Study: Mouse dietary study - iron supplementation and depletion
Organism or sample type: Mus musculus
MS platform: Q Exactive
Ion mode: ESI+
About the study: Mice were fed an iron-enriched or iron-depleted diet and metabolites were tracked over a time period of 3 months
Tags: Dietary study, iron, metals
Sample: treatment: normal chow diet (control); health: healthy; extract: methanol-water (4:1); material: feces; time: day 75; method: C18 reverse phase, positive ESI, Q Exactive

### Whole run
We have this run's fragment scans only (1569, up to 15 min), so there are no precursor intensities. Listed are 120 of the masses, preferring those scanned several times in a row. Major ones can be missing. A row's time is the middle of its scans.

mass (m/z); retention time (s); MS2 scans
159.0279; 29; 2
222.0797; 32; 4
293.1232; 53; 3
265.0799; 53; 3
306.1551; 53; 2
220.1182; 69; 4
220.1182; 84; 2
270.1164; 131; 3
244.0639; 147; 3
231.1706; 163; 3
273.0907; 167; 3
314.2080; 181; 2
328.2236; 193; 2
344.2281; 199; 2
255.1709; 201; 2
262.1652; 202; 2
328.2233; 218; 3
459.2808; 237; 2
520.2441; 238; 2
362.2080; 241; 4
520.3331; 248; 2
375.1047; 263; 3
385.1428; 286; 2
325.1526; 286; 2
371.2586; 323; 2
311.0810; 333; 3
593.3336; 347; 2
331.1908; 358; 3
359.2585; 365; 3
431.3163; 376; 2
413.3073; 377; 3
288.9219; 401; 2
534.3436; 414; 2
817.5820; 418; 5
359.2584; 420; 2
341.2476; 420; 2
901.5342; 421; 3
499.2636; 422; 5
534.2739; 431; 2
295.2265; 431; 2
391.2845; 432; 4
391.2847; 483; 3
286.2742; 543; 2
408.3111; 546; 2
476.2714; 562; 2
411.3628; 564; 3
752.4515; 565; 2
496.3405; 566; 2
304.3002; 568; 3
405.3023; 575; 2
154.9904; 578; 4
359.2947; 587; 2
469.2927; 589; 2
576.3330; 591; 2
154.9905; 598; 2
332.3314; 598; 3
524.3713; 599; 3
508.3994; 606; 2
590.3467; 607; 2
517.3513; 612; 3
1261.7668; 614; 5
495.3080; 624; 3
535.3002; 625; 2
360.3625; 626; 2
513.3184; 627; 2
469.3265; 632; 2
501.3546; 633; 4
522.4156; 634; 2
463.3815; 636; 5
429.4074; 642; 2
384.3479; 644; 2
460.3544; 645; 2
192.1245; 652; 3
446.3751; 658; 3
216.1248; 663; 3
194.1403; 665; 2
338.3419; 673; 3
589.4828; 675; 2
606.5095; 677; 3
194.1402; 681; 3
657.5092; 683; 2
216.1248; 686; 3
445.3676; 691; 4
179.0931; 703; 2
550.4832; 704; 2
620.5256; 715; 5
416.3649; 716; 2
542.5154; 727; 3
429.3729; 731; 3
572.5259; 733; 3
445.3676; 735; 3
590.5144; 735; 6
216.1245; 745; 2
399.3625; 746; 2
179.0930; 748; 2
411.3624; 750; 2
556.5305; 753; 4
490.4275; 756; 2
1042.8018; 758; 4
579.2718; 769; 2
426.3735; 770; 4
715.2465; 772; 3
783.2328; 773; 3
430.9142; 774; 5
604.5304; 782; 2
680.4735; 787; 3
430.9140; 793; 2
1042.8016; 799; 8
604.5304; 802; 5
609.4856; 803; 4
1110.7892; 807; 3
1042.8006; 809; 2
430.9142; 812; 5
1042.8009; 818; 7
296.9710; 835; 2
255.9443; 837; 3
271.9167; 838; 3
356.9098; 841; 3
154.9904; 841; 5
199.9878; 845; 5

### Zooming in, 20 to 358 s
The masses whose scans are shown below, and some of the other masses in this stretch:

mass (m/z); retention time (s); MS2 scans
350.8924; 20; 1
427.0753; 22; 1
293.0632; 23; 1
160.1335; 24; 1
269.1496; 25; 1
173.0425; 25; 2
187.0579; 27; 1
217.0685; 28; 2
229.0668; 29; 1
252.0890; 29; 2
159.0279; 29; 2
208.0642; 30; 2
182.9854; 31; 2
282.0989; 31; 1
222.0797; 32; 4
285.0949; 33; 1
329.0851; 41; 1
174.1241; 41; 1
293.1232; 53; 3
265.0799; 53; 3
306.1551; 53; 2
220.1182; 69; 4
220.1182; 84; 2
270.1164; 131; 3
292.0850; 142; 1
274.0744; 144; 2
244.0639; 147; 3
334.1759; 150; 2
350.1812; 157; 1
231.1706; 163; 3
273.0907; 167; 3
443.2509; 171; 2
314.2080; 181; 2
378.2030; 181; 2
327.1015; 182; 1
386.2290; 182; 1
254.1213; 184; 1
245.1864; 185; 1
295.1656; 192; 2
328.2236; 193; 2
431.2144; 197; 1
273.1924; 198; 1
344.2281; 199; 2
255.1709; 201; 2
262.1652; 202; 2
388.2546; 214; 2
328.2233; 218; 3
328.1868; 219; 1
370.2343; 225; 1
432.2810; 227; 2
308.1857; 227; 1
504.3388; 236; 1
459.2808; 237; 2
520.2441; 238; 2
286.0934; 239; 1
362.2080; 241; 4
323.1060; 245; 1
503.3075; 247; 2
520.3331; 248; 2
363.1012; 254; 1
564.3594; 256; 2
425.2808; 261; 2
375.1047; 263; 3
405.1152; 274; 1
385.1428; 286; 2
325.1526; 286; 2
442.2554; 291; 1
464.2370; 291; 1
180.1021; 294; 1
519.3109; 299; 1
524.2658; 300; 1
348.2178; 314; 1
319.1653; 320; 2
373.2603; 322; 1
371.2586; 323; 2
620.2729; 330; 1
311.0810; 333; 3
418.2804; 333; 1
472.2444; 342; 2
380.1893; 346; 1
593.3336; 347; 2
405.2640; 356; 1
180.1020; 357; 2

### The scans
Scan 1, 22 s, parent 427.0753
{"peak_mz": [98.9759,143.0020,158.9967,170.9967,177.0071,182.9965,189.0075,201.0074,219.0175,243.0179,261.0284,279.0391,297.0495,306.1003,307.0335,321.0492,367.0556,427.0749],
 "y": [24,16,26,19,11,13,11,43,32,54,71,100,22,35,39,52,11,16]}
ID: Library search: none. No confident formula. Mass differences fit C2H4O2 to 367.0556.

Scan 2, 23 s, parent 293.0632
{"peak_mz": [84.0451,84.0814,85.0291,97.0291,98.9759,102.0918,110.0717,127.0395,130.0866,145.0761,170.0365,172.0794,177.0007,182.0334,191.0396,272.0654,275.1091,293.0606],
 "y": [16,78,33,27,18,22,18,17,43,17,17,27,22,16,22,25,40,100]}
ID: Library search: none. No confident formula. By mass alone: 145.0761 C9H9N2+, 130.0866 C6H12NO2+, 127.0395 C6H7O3+, 110.0717 C5H8N3+, 102.0918 C5H12NO+, 97.0291 C5H5O2+, 85.0291 C4H5O2+, 84.0814 C5H10N+, 84.0451 C4H6NO+.

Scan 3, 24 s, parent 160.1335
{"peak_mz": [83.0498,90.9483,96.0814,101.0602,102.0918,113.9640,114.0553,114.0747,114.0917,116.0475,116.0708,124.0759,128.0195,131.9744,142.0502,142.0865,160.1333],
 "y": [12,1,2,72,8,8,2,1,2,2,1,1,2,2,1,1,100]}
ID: Composition C8H18NO2+; not identified further.
Peak formulas, by exact mass: m/z 160.1333 C8H18NO2+ (precursor) | m/z 102.0918 C5H12NO+ loss of C3H6O | m/z 101.0602 C5H9O2+ loss of C3H9N | m/z 83.0498 C5H7O+

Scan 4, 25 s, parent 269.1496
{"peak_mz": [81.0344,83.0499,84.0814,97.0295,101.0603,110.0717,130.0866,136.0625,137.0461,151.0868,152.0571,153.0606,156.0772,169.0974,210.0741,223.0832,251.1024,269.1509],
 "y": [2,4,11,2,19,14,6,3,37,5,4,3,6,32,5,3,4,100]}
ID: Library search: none. No confident formula. By mass alone: 151.0868 C8H11N2O+, 130.0866 C6H12NO2+, 110.0717 C5H8N3+, 101.0603 C5H9O2+, 84.0814 C5H10N+, 83.0499 C5H7O+, 81.0344 C5H5O+.

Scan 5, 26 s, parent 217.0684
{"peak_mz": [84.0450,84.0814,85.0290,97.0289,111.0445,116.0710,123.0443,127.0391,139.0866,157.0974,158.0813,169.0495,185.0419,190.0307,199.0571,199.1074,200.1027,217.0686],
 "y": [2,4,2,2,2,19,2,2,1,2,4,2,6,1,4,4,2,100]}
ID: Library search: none. No confident formula. Mass differences fit H2O to 199.0571, CH4O to 185.0419. By mass alone: 84.0450 C4H6NO+.

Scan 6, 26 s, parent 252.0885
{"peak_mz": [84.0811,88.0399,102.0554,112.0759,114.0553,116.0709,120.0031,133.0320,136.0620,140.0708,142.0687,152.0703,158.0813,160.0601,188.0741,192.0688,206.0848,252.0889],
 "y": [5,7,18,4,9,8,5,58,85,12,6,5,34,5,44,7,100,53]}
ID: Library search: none. No confident formula. By mass alone: 140.0708 C7H10NO2+, 116.0709 C5H10NO2+, 114.0553 C5H8NO2+, 102.0554 C4H8NO2+, 88.0399 C3H6NO2+, 84.0811 C5H10N+.

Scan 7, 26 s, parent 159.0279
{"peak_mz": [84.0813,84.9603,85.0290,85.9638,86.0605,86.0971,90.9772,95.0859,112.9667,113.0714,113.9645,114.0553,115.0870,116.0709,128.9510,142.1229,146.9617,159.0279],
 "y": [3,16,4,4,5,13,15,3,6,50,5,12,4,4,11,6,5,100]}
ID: Likely inorganic or metal-containing ion. This scan alone may not settle the call.

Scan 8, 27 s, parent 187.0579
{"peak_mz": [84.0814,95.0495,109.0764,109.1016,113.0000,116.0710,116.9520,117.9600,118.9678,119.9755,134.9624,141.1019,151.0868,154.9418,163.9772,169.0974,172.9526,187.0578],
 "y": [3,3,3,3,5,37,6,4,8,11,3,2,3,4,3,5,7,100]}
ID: Best ion formula, uncertain: C6H12NaO5+.

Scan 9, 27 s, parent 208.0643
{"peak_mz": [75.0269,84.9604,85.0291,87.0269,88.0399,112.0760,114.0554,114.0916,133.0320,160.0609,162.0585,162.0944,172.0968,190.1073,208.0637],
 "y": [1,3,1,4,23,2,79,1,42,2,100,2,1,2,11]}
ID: [M+H]+ of C7H13NO4S, probably 2-(carboxymethylamino)-4-methylsulfanylbutanoic acid, CSCCC(NCC(=O)O)C(=O)O. Class: Carboxylic acids and derivatives.
Possible structures for C7H13NO4S [M+H]+ (probability): 2-(carboxymethylamino)-4-methylsulfanylbutanoic acid, CSCCC(NCC(=O)O)C(=O)O, p=74% | none of these, p=26%
Peak formulas, by exact mass: m/z 208.0637 C7H14NO4S+ (precursor) | m/z 162.0585 C6H12NO2S+ loss of CH2O2 | m/z 133.0320 C5H9O2S+ (piece *C(CCSC)C(=O)O) | m/z 114.0554 C5H8NO2+ loss of C2H6O2S | m/z 88.0399 C3H6NO2+ | m/z 87.0269 C4H7S+

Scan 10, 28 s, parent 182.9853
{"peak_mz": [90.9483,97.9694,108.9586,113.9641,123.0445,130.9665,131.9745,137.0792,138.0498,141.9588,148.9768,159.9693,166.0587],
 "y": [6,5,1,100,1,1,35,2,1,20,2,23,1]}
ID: Likely inorganic or metal-containing ion.

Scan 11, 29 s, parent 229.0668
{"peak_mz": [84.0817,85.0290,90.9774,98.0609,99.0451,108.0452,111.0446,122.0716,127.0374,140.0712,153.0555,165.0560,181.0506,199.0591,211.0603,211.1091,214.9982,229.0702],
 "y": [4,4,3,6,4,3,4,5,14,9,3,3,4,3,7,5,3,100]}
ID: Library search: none. No confident formula. By mass alone: 153.0555 C8H9O3+, 108.0452 C6H6NO+, 99.0451 C5H7O2+, 98.0609 C5H8NO+, 84.0817 C5H10N+.

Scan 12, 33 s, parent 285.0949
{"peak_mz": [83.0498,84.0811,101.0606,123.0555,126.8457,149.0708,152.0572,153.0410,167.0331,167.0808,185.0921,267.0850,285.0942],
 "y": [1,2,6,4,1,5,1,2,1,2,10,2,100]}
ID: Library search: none. Candidate ion formulas, none certain: C9H13N6O5+ 0.70. If right, neutral C9H12N6O5, [M+H]+. Under C9H13N6O5+: assigned product ions: 267.0850 C9H11N6O4+, 153.0410 C5H5N4O2+, 152.0572 C5H6N5O+, 123.0555 C6H7N2O+, 101.0606 C5H9O2+, 84.0811 C5H10N+, 83.0498 C5H7O+. Mass differences fit H2O to 267.0850.

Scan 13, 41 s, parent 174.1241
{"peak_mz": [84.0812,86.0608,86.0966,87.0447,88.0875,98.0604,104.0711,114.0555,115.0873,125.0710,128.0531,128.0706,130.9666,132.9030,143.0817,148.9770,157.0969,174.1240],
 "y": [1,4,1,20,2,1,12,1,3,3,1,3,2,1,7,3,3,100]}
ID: C7H16N3O2+; most likely C7H15N3O2 as [M+H]+. No structure assigned. Class: Carboxylic acids and derivatives.
Possible structures for C7H15N3O2 [M+H]+ (probability): CN=C(NC)NCCCC(=O)O (in silico), p=23% | none of these, p=77%
Peak formulas, by exact mass: m/z 174.1240 C7H16N3O2+ (precursor) | m/z 157.0969 C7H13N2O2+ loss of NH3 | m/z 143.0817 C6H11N2O2+ loss of CH5N | m/z 128.0706 C6H10NO2+ loss of CH6N2 | m/z 125.0710 C6H9N2O+ | m/z 115.0873 C5H11N2O+ loss of C2H5NO | m/z 114.0555 C5H8NO2+ loss of C2H8N2 | m/z 104.0711 C4H10NO2+ loss of C3H6N2 | m/z 98.0604 C5H8NO+ loss of C2H8N2O | m/z 88.0875 C3H10N3+ loss of C4H6O2 | m/z 87.0447 C4H7O2+ loss of C3H9N3 | m/z 86.0608 C4H8NO+ loss of C3H8N2O | m/z 84.0812 C5H10N+ loss of C2H6N2O2

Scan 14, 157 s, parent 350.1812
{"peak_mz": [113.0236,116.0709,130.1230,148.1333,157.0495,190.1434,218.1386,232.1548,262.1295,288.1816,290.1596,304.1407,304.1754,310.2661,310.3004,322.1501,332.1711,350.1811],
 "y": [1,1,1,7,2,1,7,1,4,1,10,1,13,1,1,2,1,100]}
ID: Composition C15H28NO8+; not identified further. Class: Carboxylic acids and derivatives.
Peak formulas, by exact mass: m/z 350.1811 C15H28NO8+ (precursor) | m/z 332.1711 C15H26NO7+ loss of H2O | m/z 322.1501 C13H24NO8+ loss of C2H4 | m/z 304.1754 C14H26NO6+ loss of CH2O2 | m/z 304.1407 C13H22NO7+ loss of C2H6O | m/z 290.1596 C13H24NO6+ loss of C2H4O2 | m/z 288.1816 C14H26NO5+ loss of CH2O3 | m/z 262.1295 C11H20NO6+ loss of C4H8O2 | m/z 232.1548 C11H22NO4+ | m/z 218.1386 C10H20NO4+ | m/z 190.1434 C9H20NO3+ | m/z 157.0495 C7H9O4+ | m/z 148.1333 C7H18NO2+ | m/z 130.1230 C7H16NO+ | m/z 116.0709 C5H10NO2+ | m/z 113.0236 C5H5O3+

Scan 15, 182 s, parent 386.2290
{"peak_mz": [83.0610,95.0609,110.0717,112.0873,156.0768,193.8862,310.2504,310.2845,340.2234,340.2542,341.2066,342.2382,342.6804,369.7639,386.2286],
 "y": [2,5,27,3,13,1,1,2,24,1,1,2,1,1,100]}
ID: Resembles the [M+H]+ spectrum of a known compound (CCCCCC(C)NC(Cc1cnc[nH]1)C(=O)O, m/z 254.1863); the precursor differs by +C5H8O4. Likely C18H31N3O6, observed as [M+H]+.
Peak formulas, by exact mass: m/z 386.2286 C18H32N3O6+ (precursor) | m/z 342.2382 C17H32N3O4+ loss of CO2 | m/z 340.2234 C17H30N3O4+ loss of CH2O2 | m/z 156.0768 C6H10N3O2+ | m/z 112.0873 C5H10N3+ | m/z 110.0717 C5H8N3+ | m/z 95.0609 C5H7N2+ | m/z 83.0610 C4H7N2+

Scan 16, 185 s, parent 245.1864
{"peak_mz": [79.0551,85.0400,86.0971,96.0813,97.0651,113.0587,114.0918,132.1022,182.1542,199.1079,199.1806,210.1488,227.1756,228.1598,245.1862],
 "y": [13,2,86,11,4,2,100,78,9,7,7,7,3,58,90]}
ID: C12H25N2O3+; most likely C12H24N2O3 as [M+H]+. No structure assigned. Class: Carboxylic acids and derivatives.
Possible structures for C12H24N2O3 [M+H]+ (probability): 2-(6-aminohexanoylamino)-4-methylpentanoic acid, CC(C)CC(NC(=O)CCCCCN)C(=O)O, p=22% | 2-(6-aminohexanoylamino)-3-methylpentanoic acid, CCC(C)C(NC(=O)CCCCCN)C(=O)O, p=8% | N-(6-aminohexanoyl)-6-aminohexanoic acid, NCCCCCC(=O)NCCCCCC(=O)O, p=7% | none of these, p=63%
Peak formulas, by exact mass: m/z 245.1862 C12H25N2O3+ (precursor) | m/z 228.1598 C12H22NO3+ loss of NH3 | m/z 210.1488 C12H20NO2+ loss of H2O + NH3 | m/z 199.1806 C11H23N2O+ loss of CH2O2 | m/z 182.1542 C11H20NO+ loss of CH5NO2 | m/z 132.1022 C6H14NO2+ | m/z 114.0918 C6H12NO+ | m/z 96.0813 C6H10N+ | m/z 86.0971 C5H12N+ | m/z 79.0551 C6H7+

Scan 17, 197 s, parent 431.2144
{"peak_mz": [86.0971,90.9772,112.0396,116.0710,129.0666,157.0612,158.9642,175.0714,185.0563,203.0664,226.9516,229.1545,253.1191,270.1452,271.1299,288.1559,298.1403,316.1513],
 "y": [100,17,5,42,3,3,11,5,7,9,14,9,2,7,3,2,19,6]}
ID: C18H31N4O8+; most likely C18H30N4O8 as [M+H]+. No structure assigned. Class: Polypeptides.
Possible structures for C18H30N4O8 [M+H]+ (probability): CC(C)CC(NC(=O)C(CO)NC(=O)C(N)CC(=O)O)C(=O)N1CCCC1C(=O)O (in silico), p=5% | CCC(C)C(NC(=O)C(CO)NC(=O)C(N)CC(=O)O)C(=O)N1CCCC1C(=O)O (in silico), p=5% | CC(C)CC(NC(=O)C(CC(=O)O)NC(=O)C(N)CO)C(=O)N1CCCC1C(=O)O (in silico), p=4% | none of these, p=86%
Peak formulas, by exact mass: m/z 316.1513 C13H22N3O6+ | m/z 298.1403 C13H20N3O5+ | m/z 270.1452 C12H20N3O4+ | m/z 229.1545 C11H21N2O3+ | m/z 203.0664 C7H11N2O5+ | m/z 185.0563 C7H9N2O4+ | m/z 175.0714 C6H11N2O4+ | m/z 116.0710 C5H10NO2+ | m/z 112.0396 C5H6NO2+ | m/z 86.0971 C5H12N+

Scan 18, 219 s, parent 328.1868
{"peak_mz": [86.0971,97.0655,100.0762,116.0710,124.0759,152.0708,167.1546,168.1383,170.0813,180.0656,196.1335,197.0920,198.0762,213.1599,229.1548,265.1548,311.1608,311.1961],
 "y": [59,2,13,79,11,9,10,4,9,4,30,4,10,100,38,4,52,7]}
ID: Best ion formula, uncertain: C15H26N3O5+. This spectrum alone may not be enough to confirm it.
Peak formulas, by exact mass: m/z 311.1608 C15H23N2O5+ loss of NH3 | m/z 229.1548 C11H21N2O3+ loss of C4H5NO2 | m/z 213.1599 C11H21N2O2+ | m/z 198.0762 C9H12NO4+ | m/z 197.0920 C9H13N2O3+ | m/z 196.1335 C11H18NO2+ | m/z 180.0656 C9H10NO3+ | m/z 170.0813 C8H12NO3+ | m/z 168.1383 C10H18NO+ | m/z 167.1546 C10H19N2+ | m/z 152.0708 C8H10NO2+ | m/z 124.0759 C7H10NO+ | m/z 116.0710 C5H10NO2+ | m/z 100.0762 C5H10NO+ | m/z 86.0971 C5H12N+

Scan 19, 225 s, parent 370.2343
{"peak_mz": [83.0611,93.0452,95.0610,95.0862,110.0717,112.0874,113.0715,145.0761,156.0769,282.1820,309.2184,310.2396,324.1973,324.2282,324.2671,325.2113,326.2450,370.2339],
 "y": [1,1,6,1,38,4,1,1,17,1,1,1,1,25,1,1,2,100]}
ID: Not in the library, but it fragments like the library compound (CCCCCCCCCCCC(=O)NC(Cc1c[nH]cn1)C(=O)O) offset by +31.9898 = +O2. So [M+H]+ of C18H31N3O5. Likely change: two more oxygens. The formula is firmer than the structure.
Peak formulas, by exact mass: m/z 370.2339 C18H32N3O5+ (precursor) | m/z 324.2282 C17H30N3O3+ loss of CH2O2 | m/z 156.0769 C6H10N3O2+ | m/z 112.0874 C5H10N3+ | m/z 110.0717 C5H8N3+ | m/z 95.0862 C7H11+ | m/z 95.0610 C5H7N2+ | m/z 93.0452 C5H5N2+ | m/z 83.0611 C4H7N2+

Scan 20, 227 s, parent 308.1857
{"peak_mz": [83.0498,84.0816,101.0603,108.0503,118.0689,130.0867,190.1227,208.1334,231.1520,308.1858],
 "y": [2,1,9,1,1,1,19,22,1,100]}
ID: Best ion formula, uncertain: C17H26NO4+.
Peak formulas, by exact mass: m/z 308.1858 C17H26NO4+ (precursor) | m/z 208.1334 C12H18NO2+ | m/z 190.1227 C12H16NO+ | m/z 130.0867 C6H12NO2+ | m/z 101.0603 C5H9O2+ | m/z 84.0816 C5H10N+ | m/z 83.0498 C5H7O+

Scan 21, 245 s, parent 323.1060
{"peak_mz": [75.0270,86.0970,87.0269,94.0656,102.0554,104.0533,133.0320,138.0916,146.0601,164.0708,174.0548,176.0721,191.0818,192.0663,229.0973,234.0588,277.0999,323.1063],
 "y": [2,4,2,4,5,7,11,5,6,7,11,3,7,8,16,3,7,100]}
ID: Best ion formula, uncertain: C15H19N2O4S+. Class: Carboxylic acids and derivatives.
Peak formulas, by exact mass: m/z 323.1063 C15H19N2O4S+ (precursor) | m/z 234.0588 C12H12NO2S+ loss of C3H7NO2 | m/z 229.0973 C13H13N2O2+ loss of C2H6O2S | m/z 192.0663 C10H10NO3+ | m/z 191.0818 C10H11N2O2+ | m/z 174.0548 C10H8NO2+ | m/z 164.0708 C9H10NO2+ | m/z 146.0601 C9H8NO+ | m/z 138.0916 C8H12NO+ | m/z 133.0320 C5H9O2S+ | m/z 104.0533 C4H10NS+ | m/z 102.0554 C4H8NO2+ | m/z 94.0656 C6H8N+ | m/z 87.0269 C4H7S+ | m/z 86.0970 C5H12N+ | m/z 75.0270 C3H7S+

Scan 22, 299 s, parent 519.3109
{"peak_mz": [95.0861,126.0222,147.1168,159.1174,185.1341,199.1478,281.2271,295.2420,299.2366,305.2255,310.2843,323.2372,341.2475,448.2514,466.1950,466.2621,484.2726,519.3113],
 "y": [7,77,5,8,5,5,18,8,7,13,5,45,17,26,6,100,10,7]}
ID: C25H47N2O7S+; most likely C25H43NO7S as [M+NH4]+. No structure assigned. Class: Steroids and steroid derivatives.
Possible structures for C25H43NO7S [M+NH4]+ (probability): CC(CC(=O)NCCS(=O)(=O)O)C1CCC2C3C(O)CC4CC(O)CCC4(C)C3CC(O)C12C, p=16% | CC(CC(=O)NCCS(=O)(=O)O)C1CCC2C3C(O)C(O)C4CC(O)CCC4(C)C3CCC12C (in silico), p=12% | CC12CCC(O)CC1CC(O)C1C2CC(O)C2(C)C(CCCC(=O)NCCS(=O)(=O)O)CCC12, p=4% | none of these, p=68%
Peak formulas, by exact mass: m/z 519.3113 C25H47N2O7S+ (precursor) | m/z 484.2726 C25H42NO6S+ loss of H2O + NH3 | m/z 466.2621 C25H40NO5S+ loss of 2 H2O + NH3 | m/z 448.2514 C25H38NO4S+ | m/z 341.2475 C23H33O2+ | m/z 305.2255 C15H33N2O2S+ | m/z 295.2420 C22H31+ | m/z 281.2271 C21H29+ | m/z 199.1478 C15H19+ | m/z 159.1174 C12H15+ | m/z 147.1168 C11H15+ | m/z 126.0222 C2H8NO3S+ | m/z 95.0861 C7H11+

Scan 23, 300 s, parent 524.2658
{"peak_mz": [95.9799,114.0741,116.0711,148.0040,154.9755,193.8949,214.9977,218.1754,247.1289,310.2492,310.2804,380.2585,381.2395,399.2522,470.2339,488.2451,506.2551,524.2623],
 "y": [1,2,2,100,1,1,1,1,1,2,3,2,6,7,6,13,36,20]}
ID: Elutes with scan 22, and the two masses fit one molecule, C25H43NO7S, as [M+NH4]+ there and [M+Na]+ here. That would make the ion C25H43NNaO7S+.
Possible structures for C25H43NO7S [M+Na]+ (probability): CC(CC(=O)NCCS(=O)(=O)O)C1CCC2C3C(O)C(O)C4CC(O)CCC4(C)C3CCC12C (in silico), p=10% | CC12CCC(O)CC1CC(O)C1C2CC(O)C2(C)C(CCCC(=O)NCCS(=O)(=O)O)CCC12, p=3% | none of these, p=87%
Peak formulas, by exact mass: m/z 524.2623 C25H43NNaO7S+ (precursor) | m/z 506.2551 C25H41NNaO6S+ loss of H2O | m/z 399.2522 C23H36NaO4+

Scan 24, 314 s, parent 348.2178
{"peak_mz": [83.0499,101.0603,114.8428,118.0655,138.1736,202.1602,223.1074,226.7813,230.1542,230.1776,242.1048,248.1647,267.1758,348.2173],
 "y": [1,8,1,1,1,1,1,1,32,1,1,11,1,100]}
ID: Best ion formula, uncertain: C20H30NO4+.
Peak formulas, by exact mass: m/z 348.2173 C20H30NO4+ (precursor) | m/z 248.1647 C15H22NO2+ | m/z 230.1542 C15H20NO+ | m/z 202.1602 C14H20N+ | m/z 101.0603 C5H9O2+

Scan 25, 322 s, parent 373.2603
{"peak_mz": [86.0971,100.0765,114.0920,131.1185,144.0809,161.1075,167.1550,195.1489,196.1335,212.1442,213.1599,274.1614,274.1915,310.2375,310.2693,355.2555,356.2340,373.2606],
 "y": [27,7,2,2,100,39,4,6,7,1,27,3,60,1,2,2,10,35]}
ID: C21H33N4O2+; most likely C21H32N4O2 as [M+H]+. No structure assigned. Class: Carboxylic acids and derivatives.
Peak formulas, by exact mass: m/z 373.2606 C21H33N4O2+ (precursor) | m/z 356.2340 C21H30N3O2+ loss of NH3 | m/z 274.1915 C16H24N3O+ loss of C5H9NO | m/z 213.1599 C11H21N2O2+ | m/z 196.1335 C11H18NO2+ | m/z 195.1489 C11H19N2O+ | m/z 161.1075 C10H13N2+ | m/z 144.0809 C10H10N+ | m/z 100.0765 C5H10NO+ | m/z 86.0971 C5H12N+

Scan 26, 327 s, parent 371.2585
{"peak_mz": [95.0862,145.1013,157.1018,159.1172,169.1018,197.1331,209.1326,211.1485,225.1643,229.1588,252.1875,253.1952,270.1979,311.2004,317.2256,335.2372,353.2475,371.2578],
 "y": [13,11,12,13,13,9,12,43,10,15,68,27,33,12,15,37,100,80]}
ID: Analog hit: a known compound | CC(CCC(=O)O)C1C(O)CC2C3C(O)CC4CC(O)CCC4(C)C3CCC21C | [M+H-2H2O]+ | delta -2.0157 | -H2. That gives C24H35O3+. Treat the relationship as a lead only.
Peak formulas, by exact mass: m/z 371.2578 C24H35O3+ (precursor) | m/z 353.2475 C24H33O2+ loss of H2O | m/z 335.2372 C24H31O+ loss of 2 H2O | m/z 253.1952 C19H25+ | m/z 252.1875 C19H24+• | m/z 229.1588 C16H21O+ | m/z 225.1643 C17H21+ | m/z 211.1485 C16H19+ | m/z 209.1326 C16H17+ | m/z 197.1331 C15H17+ | m/z 169.1018 C13H13+ | m/z 159.1172 C12H15+ | m/z 157.1018 C12H13+ | m/z 145.1013 C11H13+ | m/z 95.0862 C7H11+

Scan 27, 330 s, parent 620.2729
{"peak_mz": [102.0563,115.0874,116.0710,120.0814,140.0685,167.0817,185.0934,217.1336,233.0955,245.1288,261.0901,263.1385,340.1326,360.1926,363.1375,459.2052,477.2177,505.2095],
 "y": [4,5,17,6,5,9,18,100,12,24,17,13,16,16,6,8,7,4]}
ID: C29H42N5O8S+; most likely C29H41N5O8S as [M+H]+. No structure assigned. Class: Polypeptides.
Possible structures for C29H41N5O8S [M+H]+ (probability): CSCCC(NC(=O)C(N)CCC(=O)O)C(=O)N1CCCC1C(=O)NC(Cc1ccccc1)C(=O)N1CCCC1C(=O)O (in silico), p=23% | none of these, p=77%
Peak formulas, by exact mass: m/z 505.2095 C27H29N4O6+ | m/z 477.2177 C23H33N4O5S+ | m/z 340.1326 C15H22N3O4S+ | m/z 263.1385 C12H17N5O2+• | m/z 245.1288 C14H17N2O2+ | m/z 217.1336 C13H17N2O+ | m/z 185.0934 C8H13N2O3+ | m/z 167.0817 C8H11N2O2+ | m/z 120.0814 C8H10N+ | m/z 116.0710 C5H10NO2+ | m/z 115.0874 C5H11N2O+

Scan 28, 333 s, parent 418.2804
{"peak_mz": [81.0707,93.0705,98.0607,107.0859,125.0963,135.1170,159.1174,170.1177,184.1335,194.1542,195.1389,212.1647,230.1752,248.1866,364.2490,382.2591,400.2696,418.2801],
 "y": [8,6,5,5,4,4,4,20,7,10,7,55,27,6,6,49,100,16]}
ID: C21H40NO7+; most likely C21H39NO7 as [M+H]+. No structure assigned.
Peak formulas, by exact mass: m/z 418.2801 C21H40NO7+ (precursor) | m/z 400.2696 C21H38NO6+ loss of H2O | m/z 382.2591 C21H36NO5+ loss of 2 H2O | m/z 364.2490 C21H34NO4+ loss of 3 H2O | m/z 248.1866 C12H26NO4+ | m/z 230.1752 C12H24NO3+ | m/z 212.1647 C12H22NO2+ | m/z 195.1389 C12H19O2+ | m/z 194.1542 C12H20NO+ | m/z 184.1335 C10H18NO2+ | m/z 170.1177 C9H16NO2+ | m/z 159.1174 C12H15+ | m/z 135.1170 C10H15+ | m/z 125.0963 C8H13O+ | m/z 107.0859 C8H11+ | m/z 98.0607 C5H8NO+ | m/z 93.0705 C7H9+ | m/z 81.0707 C6H9+

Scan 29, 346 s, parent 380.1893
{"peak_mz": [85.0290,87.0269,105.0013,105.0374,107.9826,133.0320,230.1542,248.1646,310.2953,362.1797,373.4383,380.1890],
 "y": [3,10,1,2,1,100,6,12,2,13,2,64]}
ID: C20H30NO4S+; most likely C20H29NO4S as [M+H]+. No structure assigned.
Possible structures for C20H29NO4S [M+H]+ (probability): C=C1CCC2C(CNC(CCSC)C(=O)O)C(=O)OC2C2C(=C)CCC12, p=43% | none of these, p=57%
Peak formulas, by exact mass: m/z 380.1890 C20H30NO4S+ (precursor) | m/z 362.1797 C20H28NO3S+ loss of H2O | m/z 248.1646 C15H22NO2+ | m/z 230.1542 C15H20NO+ | m/z 133.0320 C5H9O2S+ | m/z 87.0269 C4H7S+

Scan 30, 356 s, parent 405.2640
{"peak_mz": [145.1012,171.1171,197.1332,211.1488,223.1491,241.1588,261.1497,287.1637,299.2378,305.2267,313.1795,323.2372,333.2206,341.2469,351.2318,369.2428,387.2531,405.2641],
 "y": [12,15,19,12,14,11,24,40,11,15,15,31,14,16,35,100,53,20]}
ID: Composition C24H37O5+; not identified further. Class: Steroids and steroid derivatives.
Peak formulas, by exact mass: m/z 405.2641 C24H37O5+ (precursor) | m/z 387.2531 C24H35O4+ loss of H2O | m/z 369.2428 C24H33O3+ loss of 2 H2O | m/z 351.2318 C24H31O2+ loss of 3 H2O | m/z 323.2372 C23H31O+ | m/z 305.2267 C23H29+ | m/z 299.2378 C21H31O+ | m/z 287.1637 C18H23O3+ | m/z 261.1497 C16H21O3+ | m/z 241.1588 C17H21O+ | m/z 211.1488 C16H19+ | m/z 197.1332 C15H17+ | m/z 171.1171 C13H15+ | m/z 145.1012 C11H13+

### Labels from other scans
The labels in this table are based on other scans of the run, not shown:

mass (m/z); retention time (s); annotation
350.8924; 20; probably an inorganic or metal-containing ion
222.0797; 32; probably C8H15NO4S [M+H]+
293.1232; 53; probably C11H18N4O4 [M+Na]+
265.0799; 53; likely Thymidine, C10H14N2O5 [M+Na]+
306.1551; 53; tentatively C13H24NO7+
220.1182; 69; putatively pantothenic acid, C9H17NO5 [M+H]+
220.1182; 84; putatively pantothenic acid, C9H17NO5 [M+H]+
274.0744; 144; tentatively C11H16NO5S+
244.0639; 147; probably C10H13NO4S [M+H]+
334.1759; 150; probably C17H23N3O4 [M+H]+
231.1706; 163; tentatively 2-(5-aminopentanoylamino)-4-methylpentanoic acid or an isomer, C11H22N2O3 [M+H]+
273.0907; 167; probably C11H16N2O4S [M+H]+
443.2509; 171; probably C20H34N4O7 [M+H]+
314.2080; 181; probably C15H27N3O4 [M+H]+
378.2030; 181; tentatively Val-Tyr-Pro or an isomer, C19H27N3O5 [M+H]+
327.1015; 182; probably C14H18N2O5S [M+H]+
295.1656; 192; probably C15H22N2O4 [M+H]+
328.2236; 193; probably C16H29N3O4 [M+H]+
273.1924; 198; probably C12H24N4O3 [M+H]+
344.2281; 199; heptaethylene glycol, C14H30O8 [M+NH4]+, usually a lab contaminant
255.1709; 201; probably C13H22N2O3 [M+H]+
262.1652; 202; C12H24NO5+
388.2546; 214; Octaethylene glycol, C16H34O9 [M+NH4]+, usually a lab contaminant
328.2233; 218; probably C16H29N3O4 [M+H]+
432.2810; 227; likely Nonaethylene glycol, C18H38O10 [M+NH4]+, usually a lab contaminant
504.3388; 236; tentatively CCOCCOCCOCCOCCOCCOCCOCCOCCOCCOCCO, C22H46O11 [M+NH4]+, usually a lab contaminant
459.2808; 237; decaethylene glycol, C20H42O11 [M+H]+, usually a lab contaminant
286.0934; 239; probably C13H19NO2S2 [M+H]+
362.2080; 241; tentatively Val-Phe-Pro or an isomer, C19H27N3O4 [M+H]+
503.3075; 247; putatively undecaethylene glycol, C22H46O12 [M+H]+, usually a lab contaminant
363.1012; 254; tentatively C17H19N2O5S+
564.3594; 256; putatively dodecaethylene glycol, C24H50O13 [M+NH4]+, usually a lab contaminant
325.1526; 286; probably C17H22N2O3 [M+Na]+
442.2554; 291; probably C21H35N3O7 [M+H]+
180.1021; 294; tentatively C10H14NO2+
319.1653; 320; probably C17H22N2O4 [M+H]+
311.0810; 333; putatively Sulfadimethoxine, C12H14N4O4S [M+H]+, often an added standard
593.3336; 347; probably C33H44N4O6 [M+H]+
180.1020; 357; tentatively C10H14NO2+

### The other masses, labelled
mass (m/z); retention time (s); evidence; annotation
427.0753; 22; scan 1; unlabelled
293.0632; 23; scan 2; unlabelled
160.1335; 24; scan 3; C8H18NO2+
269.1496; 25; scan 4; unlabelled
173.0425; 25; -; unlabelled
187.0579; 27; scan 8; tentatively C6H12NaO5+
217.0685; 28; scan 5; unlabelled
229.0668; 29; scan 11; unlabelled
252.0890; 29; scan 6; unlabelled
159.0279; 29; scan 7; probably an inorganic or metal-containing ion
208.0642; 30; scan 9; likely 2-(carboxymethylamino)-4-methylsulfanylbutanoic acid, C7H13NO4S [M+H]+
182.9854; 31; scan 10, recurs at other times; probably an inorganic or metal-containing ion (perhaps background, or a peak's tail)
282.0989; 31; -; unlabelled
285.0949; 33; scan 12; unlabelled
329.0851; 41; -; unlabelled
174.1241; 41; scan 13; probably C7H15N3O2 [M+H]+
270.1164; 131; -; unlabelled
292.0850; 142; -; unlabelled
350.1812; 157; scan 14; C15H28NO8+
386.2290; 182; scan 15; probably C18H31N3O6 [M+H]+
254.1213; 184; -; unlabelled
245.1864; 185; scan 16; probably C12H24N2O3 [M+H]+
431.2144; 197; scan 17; probably C18H30N4O8 [M+H]+
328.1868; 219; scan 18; tentatively C15H26N3O5+
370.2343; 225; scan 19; probably C18H31N3O5 [M+H]+
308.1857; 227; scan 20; tentatively C17H26NO4+
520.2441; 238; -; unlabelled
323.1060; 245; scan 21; tentatively C15H19N2O4S+
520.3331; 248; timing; probably [M+NH4]+ of the molecule that gives 503.3075 (putatively undecaethylene glycol), usually a lab contaminant
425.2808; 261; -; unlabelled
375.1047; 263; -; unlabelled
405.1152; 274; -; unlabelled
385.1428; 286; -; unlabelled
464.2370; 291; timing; probably [M+Na]+ of the molecule that gives 442.2554 (C21H35N3O7)
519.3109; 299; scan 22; probably C25H43NO7S [M+NH4]+
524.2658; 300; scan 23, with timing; probably [M+Na]+ of the molecule that gives 519.3109 (C25H43NO7S)
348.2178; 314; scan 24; tentatively C20H30NO4+
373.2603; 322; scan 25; probably C21H32N4O2 [M+H]+
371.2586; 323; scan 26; C24H35O3+
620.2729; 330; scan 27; probably C29H41N5O8S [M+H]+
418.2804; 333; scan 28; probably C21H39NO7 [M+H]+
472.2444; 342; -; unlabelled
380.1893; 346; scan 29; probably C20H29NO4S [M+H]+
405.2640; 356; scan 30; C24H37O5+

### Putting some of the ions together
- At 247 s, 2 masses probably come from one molecule, putatively undecaethylene glycol (C22H46O12), usually a lab contaminant: 503.3075 [M+H]+ and 520.3331 [M+NH4]+.
- At 291 s, 2 masses probably come from one molecule, C21H35N3O7: 442.2554 [M+H]+ and 464.2370 [M+Na]+.
- At 299 s, 2 masses probably come from one molecule, C25H43NO7S: 519.3109 [M+NH4]+ and 524.2658 [M+Na]+.